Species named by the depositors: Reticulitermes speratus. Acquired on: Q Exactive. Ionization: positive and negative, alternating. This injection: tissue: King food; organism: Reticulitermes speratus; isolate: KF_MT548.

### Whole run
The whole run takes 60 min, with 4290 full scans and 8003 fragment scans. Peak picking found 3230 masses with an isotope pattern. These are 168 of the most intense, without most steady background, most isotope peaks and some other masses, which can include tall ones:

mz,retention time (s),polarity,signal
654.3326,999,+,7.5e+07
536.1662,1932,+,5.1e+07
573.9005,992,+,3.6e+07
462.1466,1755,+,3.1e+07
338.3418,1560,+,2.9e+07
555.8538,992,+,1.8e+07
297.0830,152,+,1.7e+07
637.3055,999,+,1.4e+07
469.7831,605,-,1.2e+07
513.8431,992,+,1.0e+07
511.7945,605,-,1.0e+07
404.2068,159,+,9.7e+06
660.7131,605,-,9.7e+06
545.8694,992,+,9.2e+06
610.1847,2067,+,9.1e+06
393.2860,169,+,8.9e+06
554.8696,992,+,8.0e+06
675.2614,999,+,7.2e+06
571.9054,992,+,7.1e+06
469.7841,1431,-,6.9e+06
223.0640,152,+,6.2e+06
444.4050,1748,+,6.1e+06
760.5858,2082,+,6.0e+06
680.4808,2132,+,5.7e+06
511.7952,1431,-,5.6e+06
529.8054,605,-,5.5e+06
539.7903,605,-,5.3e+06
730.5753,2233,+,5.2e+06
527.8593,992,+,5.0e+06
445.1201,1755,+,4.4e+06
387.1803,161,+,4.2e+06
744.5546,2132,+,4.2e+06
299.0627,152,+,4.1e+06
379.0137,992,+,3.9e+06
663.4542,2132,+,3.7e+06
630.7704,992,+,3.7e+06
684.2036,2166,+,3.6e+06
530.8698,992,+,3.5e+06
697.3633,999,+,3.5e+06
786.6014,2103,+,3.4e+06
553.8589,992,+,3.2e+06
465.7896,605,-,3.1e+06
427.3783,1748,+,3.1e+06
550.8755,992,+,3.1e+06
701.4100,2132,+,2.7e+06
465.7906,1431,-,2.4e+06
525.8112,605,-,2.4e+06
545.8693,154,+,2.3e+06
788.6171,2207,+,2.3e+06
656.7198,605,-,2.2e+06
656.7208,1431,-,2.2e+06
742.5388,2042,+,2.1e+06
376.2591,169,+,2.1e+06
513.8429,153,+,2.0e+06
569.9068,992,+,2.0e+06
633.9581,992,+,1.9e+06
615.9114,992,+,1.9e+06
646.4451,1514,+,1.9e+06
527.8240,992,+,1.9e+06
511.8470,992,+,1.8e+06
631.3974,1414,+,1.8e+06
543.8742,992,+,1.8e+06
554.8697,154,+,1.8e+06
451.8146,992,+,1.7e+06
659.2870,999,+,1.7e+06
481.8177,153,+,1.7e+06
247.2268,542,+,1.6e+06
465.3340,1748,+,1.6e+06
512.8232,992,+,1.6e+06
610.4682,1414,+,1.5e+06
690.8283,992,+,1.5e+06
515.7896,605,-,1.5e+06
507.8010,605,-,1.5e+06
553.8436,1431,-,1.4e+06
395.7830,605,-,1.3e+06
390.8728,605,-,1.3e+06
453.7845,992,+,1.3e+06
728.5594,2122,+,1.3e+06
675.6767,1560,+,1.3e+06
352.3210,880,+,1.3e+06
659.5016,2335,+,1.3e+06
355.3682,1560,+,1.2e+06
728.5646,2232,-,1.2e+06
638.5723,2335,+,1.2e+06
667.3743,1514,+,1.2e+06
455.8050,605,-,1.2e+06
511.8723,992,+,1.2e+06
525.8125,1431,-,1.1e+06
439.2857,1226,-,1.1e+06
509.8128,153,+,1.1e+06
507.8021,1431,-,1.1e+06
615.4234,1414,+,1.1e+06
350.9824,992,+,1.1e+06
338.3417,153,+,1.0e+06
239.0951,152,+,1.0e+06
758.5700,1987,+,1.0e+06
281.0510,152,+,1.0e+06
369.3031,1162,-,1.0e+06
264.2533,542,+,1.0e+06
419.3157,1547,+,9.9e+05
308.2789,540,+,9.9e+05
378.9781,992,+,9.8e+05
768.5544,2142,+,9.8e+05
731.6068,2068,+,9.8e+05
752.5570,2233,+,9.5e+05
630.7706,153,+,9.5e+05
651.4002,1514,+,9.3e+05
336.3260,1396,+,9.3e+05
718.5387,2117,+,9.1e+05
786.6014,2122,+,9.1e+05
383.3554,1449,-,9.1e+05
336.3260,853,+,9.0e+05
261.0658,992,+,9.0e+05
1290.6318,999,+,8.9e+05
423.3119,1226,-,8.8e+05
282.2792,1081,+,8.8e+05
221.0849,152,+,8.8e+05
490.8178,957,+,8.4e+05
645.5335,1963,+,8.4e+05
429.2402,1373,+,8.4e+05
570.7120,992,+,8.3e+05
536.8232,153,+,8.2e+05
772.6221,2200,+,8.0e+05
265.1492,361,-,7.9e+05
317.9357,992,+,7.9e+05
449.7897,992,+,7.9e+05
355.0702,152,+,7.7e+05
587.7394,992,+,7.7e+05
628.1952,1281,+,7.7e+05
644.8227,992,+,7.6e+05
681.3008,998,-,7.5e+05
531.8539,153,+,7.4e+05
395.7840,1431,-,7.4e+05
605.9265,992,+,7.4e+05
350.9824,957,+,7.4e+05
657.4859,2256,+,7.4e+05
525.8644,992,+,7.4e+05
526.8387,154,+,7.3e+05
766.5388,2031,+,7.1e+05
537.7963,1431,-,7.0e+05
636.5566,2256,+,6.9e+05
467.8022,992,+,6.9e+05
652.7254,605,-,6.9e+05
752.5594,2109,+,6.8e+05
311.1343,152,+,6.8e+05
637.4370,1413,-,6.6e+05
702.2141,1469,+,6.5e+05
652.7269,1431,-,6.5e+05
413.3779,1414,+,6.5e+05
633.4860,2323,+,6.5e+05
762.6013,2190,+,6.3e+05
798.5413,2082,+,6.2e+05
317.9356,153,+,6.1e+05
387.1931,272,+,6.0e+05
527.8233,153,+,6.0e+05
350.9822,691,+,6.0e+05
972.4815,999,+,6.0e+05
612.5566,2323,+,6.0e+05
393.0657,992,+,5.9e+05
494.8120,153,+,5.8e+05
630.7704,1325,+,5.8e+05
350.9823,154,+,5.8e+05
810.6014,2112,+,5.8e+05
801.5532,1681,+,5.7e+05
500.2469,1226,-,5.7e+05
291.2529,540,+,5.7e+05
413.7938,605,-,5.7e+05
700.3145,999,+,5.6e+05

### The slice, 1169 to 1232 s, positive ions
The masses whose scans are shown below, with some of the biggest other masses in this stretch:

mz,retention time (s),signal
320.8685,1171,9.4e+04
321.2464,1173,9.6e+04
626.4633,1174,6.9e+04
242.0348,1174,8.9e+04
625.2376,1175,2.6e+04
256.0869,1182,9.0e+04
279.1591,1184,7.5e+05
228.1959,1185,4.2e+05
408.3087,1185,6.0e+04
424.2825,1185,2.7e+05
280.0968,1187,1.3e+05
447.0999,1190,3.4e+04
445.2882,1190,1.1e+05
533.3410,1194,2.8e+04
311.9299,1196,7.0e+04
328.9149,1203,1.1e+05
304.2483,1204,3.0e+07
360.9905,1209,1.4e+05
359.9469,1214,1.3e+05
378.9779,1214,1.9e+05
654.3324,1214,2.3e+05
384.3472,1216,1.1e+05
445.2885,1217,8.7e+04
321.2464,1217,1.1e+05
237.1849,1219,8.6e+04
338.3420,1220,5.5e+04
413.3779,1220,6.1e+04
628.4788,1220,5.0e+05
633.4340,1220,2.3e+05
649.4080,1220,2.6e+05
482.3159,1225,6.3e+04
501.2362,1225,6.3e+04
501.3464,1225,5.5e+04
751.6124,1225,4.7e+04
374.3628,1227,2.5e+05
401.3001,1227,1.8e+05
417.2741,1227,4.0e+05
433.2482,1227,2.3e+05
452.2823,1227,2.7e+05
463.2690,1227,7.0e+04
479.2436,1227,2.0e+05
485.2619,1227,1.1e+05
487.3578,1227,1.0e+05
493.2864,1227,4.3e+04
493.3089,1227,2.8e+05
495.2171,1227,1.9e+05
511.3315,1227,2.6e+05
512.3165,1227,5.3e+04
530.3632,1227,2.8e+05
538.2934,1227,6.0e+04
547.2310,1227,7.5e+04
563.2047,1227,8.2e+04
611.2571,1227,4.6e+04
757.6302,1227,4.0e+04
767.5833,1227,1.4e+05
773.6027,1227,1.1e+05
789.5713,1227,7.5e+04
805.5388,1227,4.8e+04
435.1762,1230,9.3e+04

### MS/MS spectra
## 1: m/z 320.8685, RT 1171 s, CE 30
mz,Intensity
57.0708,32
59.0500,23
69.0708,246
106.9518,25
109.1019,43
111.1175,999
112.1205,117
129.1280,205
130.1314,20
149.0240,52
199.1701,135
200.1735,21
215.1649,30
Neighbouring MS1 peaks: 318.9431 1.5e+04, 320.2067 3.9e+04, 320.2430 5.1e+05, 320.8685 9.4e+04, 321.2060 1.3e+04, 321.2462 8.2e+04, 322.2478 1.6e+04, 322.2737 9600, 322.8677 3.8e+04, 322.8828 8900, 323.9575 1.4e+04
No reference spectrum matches. No formula scored well. The spectrum may be mixed.

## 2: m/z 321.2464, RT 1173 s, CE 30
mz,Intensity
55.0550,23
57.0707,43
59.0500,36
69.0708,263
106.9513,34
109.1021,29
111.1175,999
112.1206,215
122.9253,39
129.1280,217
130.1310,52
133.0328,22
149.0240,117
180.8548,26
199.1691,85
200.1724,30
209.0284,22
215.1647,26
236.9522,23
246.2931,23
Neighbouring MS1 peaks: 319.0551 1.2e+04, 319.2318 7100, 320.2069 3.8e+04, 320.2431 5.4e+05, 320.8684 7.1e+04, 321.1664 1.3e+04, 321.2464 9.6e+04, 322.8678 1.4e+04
Ion C16H34NO5+, likely [M+NH4]+ of C16H30O5; structure open. The selected precursor is its M+1 isotope peak.

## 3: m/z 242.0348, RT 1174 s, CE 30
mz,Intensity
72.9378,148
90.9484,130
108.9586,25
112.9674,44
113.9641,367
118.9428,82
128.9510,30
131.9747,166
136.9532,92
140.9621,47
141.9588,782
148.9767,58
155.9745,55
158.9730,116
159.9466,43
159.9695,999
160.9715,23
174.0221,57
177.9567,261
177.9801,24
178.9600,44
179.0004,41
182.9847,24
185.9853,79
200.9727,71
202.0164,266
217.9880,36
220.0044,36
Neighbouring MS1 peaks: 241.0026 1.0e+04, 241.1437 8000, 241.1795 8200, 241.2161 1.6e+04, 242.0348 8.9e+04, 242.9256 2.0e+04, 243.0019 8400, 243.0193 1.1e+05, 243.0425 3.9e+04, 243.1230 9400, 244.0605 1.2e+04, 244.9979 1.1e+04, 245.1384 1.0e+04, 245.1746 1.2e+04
Reads as inorganic or metal-containing ion.

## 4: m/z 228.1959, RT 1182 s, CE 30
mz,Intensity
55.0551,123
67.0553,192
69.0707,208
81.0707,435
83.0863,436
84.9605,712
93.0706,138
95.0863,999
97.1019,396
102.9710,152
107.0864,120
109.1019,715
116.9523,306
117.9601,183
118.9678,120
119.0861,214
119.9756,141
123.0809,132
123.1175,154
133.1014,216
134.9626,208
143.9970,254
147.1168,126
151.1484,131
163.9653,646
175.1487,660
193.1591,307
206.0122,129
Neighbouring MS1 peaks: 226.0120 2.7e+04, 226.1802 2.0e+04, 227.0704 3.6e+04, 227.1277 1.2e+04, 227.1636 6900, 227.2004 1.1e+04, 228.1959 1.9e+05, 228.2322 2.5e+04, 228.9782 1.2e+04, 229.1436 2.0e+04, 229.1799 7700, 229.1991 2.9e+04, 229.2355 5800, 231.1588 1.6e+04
Ion formula C13H26NO2+; adduct and structure open. Class: Carboxylic acids and derivatives.
Annotated peaks:
- 193.1591 C13H21O+ (loss of H2O + NH3)
- 175.1487 C13H19+ (loss of 2 H2O + NH3)
- 151.1484 C11H19+ (loss of C2H7NO2)
- 147.1168 C11H15+
- 133.1014 C10H13+
- 123.1175 C9H15+
- 123.0809 C8H11O+
- 119.0861 C9H11+
- 109.1019 C8H13+
- 107.0864 C8H11+
- 97.1019 C7H13+
- 95.0863 C7H11+
- 93.0706 C7H9+
- 83.0863 C6H11+
- 81.0707 C6H9+
- 69.0707 C5H9+
- 67.0553 C5H7+
- 55.0551 C4H7+

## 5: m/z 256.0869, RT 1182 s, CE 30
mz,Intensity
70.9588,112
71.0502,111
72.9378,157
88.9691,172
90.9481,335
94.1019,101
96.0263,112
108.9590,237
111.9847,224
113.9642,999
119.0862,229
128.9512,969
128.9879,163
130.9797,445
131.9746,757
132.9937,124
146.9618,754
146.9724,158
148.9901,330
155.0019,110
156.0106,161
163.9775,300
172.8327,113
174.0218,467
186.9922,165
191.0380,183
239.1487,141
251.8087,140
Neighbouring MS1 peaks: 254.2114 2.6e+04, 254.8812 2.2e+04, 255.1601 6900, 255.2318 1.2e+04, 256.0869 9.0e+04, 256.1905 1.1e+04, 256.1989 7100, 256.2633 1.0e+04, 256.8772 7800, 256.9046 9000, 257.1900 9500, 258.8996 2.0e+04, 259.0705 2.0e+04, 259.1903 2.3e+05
Likely iron adduct ion: FeC10H20N2O2+.

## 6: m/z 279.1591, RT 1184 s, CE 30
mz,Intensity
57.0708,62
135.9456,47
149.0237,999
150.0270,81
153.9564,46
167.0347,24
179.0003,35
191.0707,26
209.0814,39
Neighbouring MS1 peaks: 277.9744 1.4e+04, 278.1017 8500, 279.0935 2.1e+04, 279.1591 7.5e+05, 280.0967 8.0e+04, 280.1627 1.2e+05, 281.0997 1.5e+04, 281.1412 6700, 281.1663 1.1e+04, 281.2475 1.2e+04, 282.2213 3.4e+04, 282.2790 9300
[M+H]+ of C16H22O4; a weak lead is Dibutyl phthalate, CCCCOC(=O)c1ccccc1C(=O)OCCCC or something close to it. Class: Benzene and substituted derivatives.
Annotated peaks:
- 149.0237 C8H5O3+
- 57.0708 C4H9+

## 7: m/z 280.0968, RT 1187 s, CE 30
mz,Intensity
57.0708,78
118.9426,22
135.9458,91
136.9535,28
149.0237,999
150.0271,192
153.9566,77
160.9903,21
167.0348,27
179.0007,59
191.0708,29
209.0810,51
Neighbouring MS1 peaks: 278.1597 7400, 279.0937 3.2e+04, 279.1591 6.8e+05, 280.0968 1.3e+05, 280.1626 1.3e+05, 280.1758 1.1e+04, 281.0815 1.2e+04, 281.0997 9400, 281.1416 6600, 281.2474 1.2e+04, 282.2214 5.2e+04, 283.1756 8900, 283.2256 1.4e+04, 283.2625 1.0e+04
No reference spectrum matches. Candidate ion formulas, none certain: C17H14NO3+, score 0.56. If right, neutral C17H13NO3, [M+H]+. The spectrum may be mixed.

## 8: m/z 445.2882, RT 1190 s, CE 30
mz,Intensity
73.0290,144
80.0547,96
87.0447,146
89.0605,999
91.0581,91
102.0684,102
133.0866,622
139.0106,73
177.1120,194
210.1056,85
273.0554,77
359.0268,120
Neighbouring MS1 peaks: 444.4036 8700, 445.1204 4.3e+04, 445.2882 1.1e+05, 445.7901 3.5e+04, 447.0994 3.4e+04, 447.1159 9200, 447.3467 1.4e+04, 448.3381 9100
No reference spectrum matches. No formula scored well.

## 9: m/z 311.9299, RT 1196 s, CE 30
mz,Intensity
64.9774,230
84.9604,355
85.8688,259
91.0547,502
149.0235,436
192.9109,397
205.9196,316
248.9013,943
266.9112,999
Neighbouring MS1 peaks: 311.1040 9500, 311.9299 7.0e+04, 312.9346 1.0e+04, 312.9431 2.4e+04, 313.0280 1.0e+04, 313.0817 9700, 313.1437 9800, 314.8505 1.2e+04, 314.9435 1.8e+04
Reads as inorganic or metal-containing ion.

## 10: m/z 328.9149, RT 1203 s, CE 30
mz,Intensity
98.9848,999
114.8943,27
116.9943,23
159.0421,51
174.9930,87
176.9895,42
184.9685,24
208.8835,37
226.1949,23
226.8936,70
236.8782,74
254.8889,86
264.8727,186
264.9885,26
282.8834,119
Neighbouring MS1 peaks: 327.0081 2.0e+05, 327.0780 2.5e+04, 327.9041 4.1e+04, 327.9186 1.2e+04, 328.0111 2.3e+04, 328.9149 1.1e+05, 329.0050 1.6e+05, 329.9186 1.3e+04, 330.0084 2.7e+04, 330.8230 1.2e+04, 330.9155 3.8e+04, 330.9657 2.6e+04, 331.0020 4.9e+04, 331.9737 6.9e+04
Reads as inorganic or metal-containing ion. The spectrum may be mixed.

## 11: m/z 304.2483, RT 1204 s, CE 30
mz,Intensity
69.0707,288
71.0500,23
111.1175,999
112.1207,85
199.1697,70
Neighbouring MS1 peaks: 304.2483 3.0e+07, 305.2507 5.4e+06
Likely 2,2,4-Trimethyl-1,3-pentadienol diisobutyrate, CC(C)C(=O)OCC(C)(C)C(OC(=O)C(C)C)C(C)C (C16H30O4, [M+NH4]+). Class: Carboxylic acids and derivatives.
Annotated peaks:
- 199.1697 C12H23O2+
- 111.1175 C8H15+
- 69.0707 C5H9+
Candidates for C16H30O4 [M+NH4]+, with the chance of each:
- 2,2,4-Trimethyl-1,3-pentadienol diisobutyrate, CC(C)C(=O)OCC(C)(C)C(OC(=O)C(C)C)C(C)C, p=0.87
- (3-butanoyloxy-2,2,4-trimethylpentyl) butanoate, CCCC(=O)OCC(C)(C)C(OC(=O)CCC)C(C)C, p=0.04
- other, p=0.09

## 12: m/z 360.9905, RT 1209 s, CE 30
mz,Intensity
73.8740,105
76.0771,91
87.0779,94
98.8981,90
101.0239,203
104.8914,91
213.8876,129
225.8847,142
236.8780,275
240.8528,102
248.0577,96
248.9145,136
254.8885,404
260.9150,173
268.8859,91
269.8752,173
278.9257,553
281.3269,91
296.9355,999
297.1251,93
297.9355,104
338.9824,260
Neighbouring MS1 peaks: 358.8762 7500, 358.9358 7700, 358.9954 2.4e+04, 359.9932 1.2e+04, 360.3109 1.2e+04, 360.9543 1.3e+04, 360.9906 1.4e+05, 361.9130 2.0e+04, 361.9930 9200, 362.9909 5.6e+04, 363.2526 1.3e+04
Reads as inorganic or metal-containing ion.

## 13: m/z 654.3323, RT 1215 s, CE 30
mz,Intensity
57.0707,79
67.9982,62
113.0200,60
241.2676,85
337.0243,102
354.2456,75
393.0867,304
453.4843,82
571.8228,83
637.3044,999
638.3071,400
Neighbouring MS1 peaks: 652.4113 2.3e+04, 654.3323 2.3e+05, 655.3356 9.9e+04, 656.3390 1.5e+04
Best ion formula, uncertain: C33H54NO8P2+.

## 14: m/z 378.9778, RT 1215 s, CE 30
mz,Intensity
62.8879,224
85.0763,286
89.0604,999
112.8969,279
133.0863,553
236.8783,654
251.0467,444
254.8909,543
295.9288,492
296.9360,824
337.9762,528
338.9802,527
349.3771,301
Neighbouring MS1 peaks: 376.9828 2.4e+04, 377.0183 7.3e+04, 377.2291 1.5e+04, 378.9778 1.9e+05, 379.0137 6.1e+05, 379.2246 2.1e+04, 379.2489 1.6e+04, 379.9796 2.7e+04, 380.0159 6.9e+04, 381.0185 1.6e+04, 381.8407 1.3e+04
Reads as inorganic or metal-containing ion. The spectrum may be mixed.

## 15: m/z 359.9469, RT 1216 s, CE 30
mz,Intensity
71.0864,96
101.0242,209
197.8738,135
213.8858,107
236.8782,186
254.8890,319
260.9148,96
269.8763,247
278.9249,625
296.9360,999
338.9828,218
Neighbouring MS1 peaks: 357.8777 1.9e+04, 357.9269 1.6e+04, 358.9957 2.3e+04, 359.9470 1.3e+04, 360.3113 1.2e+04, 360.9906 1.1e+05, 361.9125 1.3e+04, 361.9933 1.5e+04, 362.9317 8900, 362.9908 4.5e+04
Reads as inorganic or metal-containing ion.

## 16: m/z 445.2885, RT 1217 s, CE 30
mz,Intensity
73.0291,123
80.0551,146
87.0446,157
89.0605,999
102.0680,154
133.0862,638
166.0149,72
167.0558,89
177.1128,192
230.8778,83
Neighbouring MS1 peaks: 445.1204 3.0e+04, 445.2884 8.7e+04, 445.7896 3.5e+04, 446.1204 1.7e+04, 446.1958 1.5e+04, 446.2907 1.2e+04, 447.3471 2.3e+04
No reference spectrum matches. No formula scored well.

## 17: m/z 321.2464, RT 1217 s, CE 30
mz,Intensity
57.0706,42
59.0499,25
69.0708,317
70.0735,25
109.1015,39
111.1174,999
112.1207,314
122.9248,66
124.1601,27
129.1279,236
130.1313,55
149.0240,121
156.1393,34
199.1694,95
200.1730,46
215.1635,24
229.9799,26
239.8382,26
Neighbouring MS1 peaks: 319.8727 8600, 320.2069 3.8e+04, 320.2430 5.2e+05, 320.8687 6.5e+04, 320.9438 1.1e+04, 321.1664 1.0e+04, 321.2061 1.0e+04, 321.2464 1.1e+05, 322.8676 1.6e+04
Ion C16H34NO5+, likely [M+NH4]+ of C16H30O5; structure open. The selected precursor is its M+1 isotope peak.

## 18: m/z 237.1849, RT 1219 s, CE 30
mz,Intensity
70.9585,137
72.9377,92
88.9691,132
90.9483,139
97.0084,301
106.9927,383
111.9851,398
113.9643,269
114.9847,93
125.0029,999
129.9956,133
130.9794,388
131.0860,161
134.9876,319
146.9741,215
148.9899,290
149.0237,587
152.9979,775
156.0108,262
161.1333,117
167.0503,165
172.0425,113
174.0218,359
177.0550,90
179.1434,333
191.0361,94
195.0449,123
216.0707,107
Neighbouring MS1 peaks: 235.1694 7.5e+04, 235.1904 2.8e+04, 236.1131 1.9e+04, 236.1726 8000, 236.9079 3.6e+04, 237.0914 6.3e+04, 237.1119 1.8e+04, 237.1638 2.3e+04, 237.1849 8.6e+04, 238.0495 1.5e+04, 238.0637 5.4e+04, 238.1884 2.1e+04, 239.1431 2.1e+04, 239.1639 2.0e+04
Best ion formula, uncertain: C15H25O2+. The call may need more than this one scan. Some main peaks are unassigned, so the spectrum may be mixed. The spectrum may be mixed.

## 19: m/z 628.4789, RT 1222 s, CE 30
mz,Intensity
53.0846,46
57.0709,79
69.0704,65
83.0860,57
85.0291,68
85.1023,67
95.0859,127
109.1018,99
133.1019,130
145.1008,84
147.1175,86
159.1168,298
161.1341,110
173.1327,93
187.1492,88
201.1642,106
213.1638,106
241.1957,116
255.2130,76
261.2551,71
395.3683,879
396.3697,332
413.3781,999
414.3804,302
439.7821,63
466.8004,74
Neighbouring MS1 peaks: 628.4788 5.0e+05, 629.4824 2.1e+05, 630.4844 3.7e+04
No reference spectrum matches. No formula scored well.

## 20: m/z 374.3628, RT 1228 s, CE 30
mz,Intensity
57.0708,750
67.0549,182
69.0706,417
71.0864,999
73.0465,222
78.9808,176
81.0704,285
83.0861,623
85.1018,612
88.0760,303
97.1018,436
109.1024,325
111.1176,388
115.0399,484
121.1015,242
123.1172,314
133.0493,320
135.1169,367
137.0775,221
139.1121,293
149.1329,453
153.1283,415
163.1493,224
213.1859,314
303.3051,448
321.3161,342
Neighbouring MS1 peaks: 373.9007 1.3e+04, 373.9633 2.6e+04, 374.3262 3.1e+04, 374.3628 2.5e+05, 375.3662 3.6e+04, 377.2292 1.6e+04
Ion formula C22H48NO3+; adduct and structure open. Class: Fatty Acyls.
Annotated peaks:
- 321.3161 C22H41O+ (loss of 2 H2O + NH3)
- 303.3051 C22H39+
- 163.1493 C12H19+
- 153.1283 C10H17O+
- 149.1329 C11H17+
- 139.1121 C9H15O+
- 135.1169 C10H15+
- 123.1172 C9H15+
- 121.1015 C9H13+
- 111.1176 C8H15+
- 109.1024 C8H13+
- 97.1018 C7H13+
- 85.1018 C6H13+
- 83.0861 C6H11+
- 81.0704 C6H9+
- 71.0864 C5H11+
- 69.0706 C5H9+
- 67.0549 C5H7+
- 57.0708 C4H9+

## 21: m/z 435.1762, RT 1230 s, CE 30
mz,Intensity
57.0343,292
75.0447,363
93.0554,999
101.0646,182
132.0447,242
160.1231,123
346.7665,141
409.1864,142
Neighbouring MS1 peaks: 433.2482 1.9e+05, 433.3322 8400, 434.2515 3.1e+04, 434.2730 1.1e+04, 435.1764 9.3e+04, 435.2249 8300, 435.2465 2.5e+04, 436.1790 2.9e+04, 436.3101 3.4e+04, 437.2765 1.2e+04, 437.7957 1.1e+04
Best ion formula, uncertain: C21H27N2O8+. This ion alone may not settle the call.
Annotated peaks:
- 132.0447 C8H6NO+
- 93.0554 C3H9O3+
- 75.0447 C3H7O2+
- 57.0343 C3H5O+

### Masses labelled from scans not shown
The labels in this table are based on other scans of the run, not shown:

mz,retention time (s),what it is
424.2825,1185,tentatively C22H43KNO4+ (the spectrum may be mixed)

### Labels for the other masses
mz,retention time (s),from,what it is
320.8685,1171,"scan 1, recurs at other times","unknown (perhaps background, or a peak's tail)"
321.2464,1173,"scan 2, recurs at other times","perhaps an isotope peak of C16H34NO5+ (perhaps background, or a peak's tail)"
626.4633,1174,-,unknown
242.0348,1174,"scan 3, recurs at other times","probably an inorganic or metal-containing ion (perhaps background, or a peak's tail)"
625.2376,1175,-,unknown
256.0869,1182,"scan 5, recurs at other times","probably an iron adduct ion (perhaps background, or a peak's tail)"
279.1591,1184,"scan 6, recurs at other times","tentatively Dibutyl phthalate or an isomer, C16H22O4 [M+H]+, usually a lab contaminant (perhaps background, or a peak's tail)"
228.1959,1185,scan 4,C13H26NO2+
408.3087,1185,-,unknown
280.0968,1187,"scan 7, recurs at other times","unknown (perhaps background, or a peak's tail)"
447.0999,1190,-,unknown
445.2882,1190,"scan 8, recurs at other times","unknown (perhaps background, or a peak's tail)"
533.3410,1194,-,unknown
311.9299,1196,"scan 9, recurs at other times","probably an inorganic or metal-containing ion (perhaps background, or a peak's tail)"
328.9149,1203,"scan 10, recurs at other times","probably an inorganic or metal-containing ion (perhaps background, or a peak's tail)"
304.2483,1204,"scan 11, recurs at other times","likely 2,2,4-Trimethyl-1,3-pentadienol diisobutyrate, C16H30O4 [M+NH4]+, usually a lab contaminant (perhaps background, or a peak's tail)"
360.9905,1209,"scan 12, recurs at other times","probably an inorganic or metal-containing ion (perhaps background, or a peak's tail)"
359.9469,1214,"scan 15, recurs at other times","probably an inorganic or metal-containing ion (perhaps background, or a peak's tail)"
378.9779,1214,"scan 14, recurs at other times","probably an inorganic or metal-containing ion (perhaps background, or a peak's tail)"
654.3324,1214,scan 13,tentatively C33H54NO8P2+
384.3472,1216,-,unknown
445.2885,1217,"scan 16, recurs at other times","unknown (perhaps background, or a peak's tail)"
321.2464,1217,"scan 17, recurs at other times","perhaps an isotope peak of C16H34NO5+ (perhaps background, or a peak's tail)"
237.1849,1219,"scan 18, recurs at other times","tentatively C15H25O2+ (the spectrum may be mixed) (perhaps background, or a peak's tail)"
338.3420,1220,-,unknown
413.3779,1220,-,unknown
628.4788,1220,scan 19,unknown
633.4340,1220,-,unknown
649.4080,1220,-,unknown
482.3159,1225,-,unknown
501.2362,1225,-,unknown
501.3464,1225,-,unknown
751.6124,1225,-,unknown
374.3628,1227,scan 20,C22H48NO3+
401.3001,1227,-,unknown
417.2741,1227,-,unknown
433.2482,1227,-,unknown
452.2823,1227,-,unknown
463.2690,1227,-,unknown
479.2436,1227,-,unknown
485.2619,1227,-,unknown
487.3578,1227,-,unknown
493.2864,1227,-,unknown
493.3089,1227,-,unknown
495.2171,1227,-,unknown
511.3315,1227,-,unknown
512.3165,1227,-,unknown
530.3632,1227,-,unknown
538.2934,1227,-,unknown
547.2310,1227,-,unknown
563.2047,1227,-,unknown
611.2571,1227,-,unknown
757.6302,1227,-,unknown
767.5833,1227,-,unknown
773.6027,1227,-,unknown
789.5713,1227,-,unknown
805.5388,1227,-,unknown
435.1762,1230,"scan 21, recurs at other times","tentatively C21H27N2O8+ (perhaps background, or a peak's tail)"